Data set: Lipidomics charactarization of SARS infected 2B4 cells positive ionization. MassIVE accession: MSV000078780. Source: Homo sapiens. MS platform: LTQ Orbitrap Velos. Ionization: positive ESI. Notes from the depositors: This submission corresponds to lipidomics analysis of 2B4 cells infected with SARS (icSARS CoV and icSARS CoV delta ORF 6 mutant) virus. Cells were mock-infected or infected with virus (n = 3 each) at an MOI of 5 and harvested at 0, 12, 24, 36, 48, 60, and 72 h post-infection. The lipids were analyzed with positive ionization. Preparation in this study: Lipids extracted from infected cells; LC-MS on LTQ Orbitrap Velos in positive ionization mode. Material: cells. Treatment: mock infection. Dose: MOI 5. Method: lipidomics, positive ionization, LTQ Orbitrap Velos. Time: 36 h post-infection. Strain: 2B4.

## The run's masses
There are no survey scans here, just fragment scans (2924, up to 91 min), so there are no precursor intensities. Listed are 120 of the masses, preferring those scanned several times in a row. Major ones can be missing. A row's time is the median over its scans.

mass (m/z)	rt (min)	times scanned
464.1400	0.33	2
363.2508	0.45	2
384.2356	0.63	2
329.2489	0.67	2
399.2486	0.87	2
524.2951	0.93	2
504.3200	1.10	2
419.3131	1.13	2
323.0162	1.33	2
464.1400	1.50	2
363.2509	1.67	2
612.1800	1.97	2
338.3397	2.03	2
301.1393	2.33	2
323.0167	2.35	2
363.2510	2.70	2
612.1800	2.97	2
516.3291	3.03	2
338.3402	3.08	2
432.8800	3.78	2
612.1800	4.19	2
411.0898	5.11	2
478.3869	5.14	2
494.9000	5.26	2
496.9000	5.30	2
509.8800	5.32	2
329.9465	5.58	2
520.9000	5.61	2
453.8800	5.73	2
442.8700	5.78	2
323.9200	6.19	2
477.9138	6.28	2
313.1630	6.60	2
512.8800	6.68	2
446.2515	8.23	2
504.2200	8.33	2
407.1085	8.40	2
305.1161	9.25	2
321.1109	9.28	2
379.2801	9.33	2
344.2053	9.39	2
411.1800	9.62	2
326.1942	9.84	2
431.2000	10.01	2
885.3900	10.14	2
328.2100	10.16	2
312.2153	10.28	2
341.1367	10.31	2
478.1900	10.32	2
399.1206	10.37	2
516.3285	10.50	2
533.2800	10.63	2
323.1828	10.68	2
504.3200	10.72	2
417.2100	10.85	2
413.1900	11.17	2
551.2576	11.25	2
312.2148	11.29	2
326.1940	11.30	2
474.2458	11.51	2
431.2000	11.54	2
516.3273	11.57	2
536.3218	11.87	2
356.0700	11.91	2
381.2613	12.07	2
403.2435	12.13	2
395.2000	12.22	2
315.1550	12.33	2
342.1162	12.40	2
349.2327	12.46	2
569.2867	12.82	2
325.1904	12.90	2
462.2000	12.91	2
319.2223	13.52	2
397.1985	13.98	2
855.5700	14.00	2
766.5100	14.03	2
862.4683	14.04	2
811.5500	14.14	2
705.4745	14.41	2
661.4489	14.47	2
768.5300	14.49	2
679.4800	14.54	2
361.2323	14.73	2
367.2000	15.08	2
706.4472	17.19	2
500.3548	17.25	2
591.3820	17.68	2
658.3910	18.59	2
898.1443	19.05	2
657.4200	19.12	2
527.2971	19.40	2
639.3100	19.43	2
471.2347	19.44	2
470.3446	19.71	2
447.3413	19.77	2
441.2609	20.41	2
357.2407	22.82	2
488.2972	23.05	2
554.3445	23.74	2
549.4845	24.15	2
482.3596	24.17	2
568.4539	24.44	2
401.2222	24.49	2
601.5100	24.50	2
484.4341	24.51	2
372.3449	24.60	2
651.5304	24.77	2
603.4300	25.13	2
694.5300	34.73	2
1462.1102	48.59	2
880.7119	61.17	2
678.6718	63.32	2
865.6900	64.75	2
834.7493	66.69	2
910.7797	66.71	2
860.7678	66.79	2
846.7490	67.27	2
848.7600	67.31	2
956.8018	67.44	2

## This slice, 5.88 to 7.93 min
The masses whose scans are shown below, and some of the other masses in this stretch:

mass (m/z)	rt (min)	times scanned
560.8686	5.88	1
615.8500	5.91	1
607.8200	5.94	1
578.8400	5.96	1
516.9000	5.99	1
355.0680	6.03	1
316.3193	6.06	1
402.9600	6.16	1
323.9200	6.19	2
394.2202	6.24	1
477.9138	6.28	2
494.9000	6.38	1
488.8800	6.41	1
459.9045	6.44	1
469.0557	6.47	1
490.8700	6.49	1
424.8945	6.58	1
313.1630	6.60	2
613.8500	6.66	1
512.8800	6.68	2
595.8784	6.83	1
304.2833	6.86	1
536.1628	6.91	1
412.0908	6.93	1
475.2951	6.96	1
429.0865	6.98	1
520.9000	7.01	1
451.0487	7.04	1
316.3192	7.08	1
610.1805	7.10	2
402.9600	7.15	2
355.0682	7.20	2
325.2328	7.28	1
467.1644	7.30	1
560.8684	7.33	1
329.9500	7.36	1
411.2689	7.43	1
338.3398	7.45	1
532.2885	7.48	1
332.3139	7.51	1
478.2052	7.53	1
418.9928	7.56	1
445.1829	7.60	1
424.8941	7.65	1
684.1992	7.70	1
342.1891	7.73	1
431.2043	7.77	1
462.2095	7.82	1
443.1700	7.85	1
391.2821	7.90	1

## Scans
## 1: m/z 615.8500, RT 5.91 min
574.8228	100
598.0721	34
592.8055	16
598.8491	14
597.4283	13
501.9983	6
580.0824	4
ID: Likely inorganic or metal-containing ion. This scan alone may not settle the call.

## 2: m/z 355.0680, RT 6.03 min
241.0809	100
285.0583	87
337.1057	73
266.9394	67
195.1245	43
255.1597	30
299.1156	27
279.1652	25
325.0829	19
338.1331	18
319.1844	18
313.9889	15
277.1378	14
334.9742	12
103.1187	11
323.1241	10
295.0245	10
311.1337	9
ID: Likely siloxane background ion. This scan alone may not settle the call.

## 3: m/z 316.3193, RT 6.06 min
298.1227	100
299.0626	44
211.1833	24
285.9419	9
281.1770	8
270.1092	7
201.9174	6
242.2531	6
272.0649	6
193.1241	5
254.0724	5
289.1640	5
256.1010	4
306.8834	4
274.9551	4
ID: Best ion formula, uncertain: C19H42NO2+. Some main peaks are unassigned, so the spectrum may be mixed.

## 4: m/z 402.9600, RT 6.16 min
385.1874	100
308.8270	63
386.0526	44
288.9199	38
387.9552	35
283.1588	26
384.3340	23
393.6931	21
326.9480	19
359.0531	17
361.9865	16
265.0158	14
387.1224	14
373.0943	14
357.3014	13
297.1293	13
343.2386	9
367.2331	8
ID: Likely inorganic or metal-containing ion. This scan alone may not settle the call.

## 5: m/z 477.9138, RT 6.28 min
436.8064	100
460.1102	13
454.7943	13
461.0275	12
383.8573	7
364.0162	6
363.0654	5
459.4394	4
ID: Likely inorganic or metal-containing ion. This scan alone may not settle the call.

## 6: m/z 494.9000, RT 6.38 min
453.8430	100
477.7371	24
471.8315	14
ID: Likely inorganic or metal-containing ion.

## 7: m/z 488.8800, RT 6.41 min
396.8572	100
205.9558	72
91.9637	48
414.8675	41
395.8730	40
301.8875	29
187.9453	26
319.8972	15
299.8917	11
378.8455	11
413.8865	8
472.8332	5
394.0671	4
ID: Likely inorganic or metal-containing ion.

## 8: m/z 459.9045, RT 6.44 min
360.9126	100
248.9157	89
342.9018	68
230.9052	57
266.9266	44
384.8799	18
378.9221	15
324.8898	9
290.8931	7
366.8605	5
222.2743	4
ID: Likely inorganic or metal-containing ion.

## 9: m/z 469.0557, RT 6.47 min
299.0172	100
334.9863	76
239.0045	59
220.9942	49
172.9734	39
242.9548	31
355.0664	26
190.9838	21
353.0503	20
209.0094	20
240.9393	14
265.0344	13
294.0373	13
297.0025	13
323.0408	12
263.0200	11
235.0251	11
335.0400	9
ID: Likely metal adduct ion.

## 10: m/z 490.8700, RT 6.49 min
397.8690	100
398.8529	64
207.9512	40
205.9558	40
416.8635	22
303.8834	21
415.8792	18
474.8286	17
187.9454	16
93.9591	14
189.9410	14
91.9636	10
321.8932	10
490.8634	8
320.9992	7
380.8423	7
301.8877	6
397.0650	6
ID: Likely inorganic or metal-containing ion.

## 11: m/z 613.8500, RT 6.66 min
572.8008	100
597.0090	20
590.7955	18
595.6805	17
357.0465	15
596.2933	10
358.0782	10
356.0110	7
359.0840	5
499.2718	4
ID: Likely inorganic or metal-containing ion. This scan alone may not settle the call.

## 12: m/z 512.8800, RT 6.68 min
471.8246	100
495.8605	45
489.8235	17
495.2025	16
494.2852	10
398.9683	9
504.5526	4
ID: Likely inorganic or metal-containing ion. This scan alone may not settle the call.

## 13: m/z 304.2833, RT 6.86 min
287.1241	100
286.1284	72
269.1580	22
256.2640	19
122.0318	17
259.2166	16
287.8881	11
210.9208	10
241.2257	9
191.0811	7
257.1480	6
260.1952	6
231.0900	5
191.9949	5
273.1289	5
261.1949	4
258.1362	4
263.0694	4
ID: Best ion formula, uncertain: C17H38NO3+. This scan alone may not settle the call. Some main peaks are unassigned, so the spectrum may be mixed.

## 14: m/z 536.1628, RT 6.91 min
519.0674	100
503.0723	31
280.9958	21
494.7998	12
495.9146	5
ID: Likely siloxane background ion. This scan alone may not settle the call.

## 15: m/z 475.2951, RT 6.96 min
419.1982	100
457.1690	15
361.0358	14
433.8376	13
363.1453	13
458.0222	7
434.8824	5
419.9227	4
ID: Best ion formula, uncertain: C28H44O4P+. This scan alone may not settle the call. Some main peaks are unassigned, so the spectrum may be mixed.

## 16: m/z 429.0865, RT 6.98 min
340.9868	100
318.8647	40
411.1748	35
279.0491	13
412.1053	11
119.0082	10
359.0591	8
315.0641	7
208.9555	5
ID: Likely siloxane background ion. This scan alone may not settle the call.

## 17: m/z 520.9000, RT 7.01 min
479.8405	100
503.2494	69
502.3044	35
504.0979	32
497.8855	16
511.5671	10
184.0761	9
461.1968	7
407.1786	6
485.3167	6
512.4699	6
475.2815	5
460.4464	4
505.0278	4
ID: Likely inorganic or metal-containing ion. This scan alone may not settle the call.

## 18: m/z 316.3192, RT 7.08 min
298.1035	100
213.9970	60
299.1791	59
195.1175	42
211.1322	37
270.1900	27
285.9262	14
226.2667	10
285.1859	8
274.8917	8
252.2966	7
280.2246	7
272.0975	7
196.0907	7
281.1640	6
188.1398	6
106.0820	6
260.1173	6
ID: Best ion formula, uncertain: C19H42NO2+. Some main peaks are unassigned, so the spectrum may be mixed.

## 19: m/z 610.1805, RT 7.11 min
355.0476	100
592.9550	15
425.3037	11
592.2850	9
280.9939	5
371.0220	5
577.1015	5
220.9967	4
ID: Likely siloxane background ion. This scan alone may not settle the call.

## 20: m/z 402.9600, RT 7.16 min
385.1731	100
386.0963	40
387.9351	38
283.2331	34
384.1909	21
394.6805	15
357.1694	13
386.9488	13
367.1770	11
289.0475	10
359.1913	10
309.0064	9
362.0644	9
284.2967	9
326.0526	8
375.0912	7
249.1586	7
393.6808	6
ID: Likely inorganic or metal-containing ion. This scan alone may not settle the call.

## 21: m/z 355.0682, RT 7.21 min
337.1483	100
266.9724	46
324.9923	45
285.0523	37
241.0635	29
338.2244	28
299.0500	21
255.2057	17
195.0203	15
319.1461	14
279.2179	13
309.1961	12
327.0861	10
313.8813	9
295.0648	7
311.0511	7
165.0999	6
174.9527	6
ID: Likely siloxane background ion. This scan alone may not settle the call.

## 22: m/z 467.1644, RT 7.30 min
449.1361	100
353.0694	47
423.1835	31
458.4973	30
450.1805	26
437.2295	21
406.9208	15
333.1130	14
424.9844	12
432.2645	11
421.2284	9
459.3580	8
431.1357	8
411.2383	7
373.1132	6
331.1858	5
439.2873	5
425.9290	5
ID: Best ion formula, uncertain: C24H28NaO8+. This scan alone may not settle the call. Some main peaks are unassigned, so the spectrum may be mixed.

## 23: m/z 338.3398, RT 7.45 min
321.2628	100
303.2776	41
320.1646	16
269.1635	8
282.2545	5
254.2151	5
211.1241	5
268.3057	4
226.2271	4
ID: Best ion formula, uncertain: C22H44NO+. This scan alone may not settle the call. Some main peaks are unassigned, so the spectrum may be mixed.

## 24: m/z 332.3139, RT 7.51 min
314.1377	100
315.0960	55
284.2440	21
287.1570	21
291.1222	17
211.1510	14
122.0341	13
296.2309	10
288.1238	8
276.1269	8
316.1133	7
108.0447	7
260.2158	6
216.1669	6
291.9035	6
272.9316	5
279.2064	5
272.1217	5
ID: Best ion formula, uncertain: C19H42NO3+. Some main peaks are unassigned, so the spectrum may be mixed.

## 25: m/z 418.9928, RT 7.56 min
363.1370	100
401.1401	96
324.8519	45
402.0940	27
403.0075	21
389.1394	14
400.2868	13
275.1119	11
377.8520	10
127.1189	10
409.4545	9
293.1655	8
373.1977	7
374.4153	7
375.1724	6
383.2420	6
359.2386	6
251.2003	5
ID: Likely inorganic or metal-containing ion. This scan alone may not settle the call.

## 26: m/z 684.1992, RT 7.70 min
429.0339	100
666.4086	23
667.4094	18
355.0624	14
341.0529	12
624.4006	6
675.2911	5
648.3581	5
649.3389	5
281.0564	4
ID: Likely siloxane background ion. This scan alone may not settle the call.

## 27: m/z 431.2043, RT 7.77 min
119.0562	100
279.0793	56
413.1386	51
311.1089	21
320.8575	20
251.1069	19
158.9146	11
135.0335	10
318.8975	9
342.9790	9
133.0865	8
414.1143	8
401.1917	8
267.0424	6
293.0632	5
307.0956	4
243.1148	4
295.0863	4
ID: The ion is C24H31O7+. This scan alone may not settle the call. Some main peaks are unassigned, so the spectrum may be mixed.

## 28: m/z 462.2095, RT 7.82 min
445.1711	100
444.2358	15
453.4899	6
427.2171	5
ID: The ion is C24H32NO8+. This ion alone may not settle the call.

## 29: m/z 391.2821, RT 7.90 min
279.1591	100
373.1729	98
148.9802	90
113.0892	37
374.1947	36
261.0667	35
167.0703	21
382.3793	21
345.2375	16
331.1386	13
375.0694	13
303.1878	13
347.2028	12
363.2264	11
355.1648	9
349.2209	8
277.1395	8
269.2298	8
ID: Ion C24H39O4+, likely [M+H]+ of C24H38O4; structure open. Some main peaks are unassigned, so the spectrum may be mixed.

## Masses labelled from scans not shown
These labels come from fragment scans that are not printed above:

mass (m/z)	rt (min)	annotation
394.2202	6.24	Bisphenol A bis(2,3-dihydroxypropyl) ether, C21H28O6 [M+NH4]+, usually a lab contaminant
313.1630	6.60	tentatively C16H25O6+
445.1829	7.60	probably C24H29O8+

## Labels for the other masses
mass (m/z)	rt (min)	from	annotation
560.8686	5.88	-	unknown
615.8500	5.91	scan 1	probably an inorganic or metal-containing ion
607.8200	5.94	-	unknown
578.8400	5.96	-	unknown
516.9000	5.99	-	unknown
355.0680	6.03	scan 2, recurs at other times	probably a siloxane background ion (perhaps background, or a peak's tail)
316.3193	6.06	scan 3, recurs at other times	tentatively C19H42NO2+ (the spectrum may be mixed) (perhaps background, or a peak's tail)
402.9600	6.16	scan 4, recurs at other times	probably an inorganic or metal-containing ion (perhaps background, or a peak's tail)
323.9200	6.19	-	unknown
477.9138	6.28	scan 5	probably an inorganic or metal-containing ion
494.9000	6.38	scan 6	probably an inorganic or metal-containing ion
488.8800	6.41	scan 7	probably an inorganic or metal-containing ion
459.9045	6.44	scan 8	probably an inorganic or metal-containing ion
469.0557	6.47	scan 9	probably a metal adduct ion
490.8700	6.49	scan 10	probably an inorganic or metal-containing ion
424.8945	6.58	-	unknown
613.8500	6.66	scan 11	probably an inorganic or metal-containing ion
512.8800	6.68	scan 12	probably an inorganic or metal-containing ion
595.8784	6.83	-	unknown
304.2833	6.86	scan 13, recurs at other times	tentatively C17H38NO3+ (the spectrum may be mixed) (perhaps background, or a peak's tail)
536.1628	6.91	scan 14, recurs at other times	probably a siloxane background ion (perhaps background, or a peak's tail)
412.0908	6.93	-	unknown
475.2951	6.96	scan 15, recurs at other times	tentatively C28H44O4P+ (the spectrum may be mixed) (perhaps background, or a peak's tail)
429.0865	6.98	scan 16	probably a siloxane background ion
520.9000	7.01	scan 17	probably an inorganic or metal-containing ion
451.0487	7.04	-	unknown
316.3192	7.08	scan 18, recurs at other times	tentatively C19H42NO2+ (the spectrum may be mixed) (perhaps background, or a peak's tail)
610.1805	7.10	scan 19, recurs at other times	probably a siloxane background ion (perhaps background, or a peak's tail)
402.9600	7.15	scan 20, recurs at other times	probably an inorganic or metal-containing ion (perhaps background, or a peak's tail)
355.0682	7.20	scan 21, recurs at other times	probably a siloxane background ion (perhaps background, or a peak's tail)
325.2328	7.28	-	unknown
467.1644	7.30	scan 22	tentatively C24H28NaO8+ (the spectrum may be mixed)
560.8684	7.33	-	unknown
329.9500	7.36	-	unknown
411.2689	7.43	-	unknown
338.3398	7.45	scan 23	tentatively C22H44NO+ (the spectrum may be mixed)
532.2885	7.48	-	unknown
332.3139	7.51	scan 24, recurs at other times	tentatively C19H42NO3+ (the spectrum may be mixed) (perhaps background, or a peak's tail)
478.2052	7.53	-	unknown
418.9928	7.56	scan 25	probably an inorganic or metal-containing ion
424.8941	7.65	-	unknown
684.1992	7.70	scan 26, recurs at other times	probably a siloxane background ion (perhaps background, or a peak's tail)
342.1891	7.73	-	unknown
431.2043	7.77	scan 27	probably C24H31O7+ (the spectrum may be mixed)
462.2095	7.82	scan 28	probably C24H32NO8+
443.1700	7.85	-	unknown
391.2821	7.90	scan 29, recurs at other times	probably C24H38O4 [M+H]+ (the spectrum may be mixed) (perhaps background, or a peak's tail)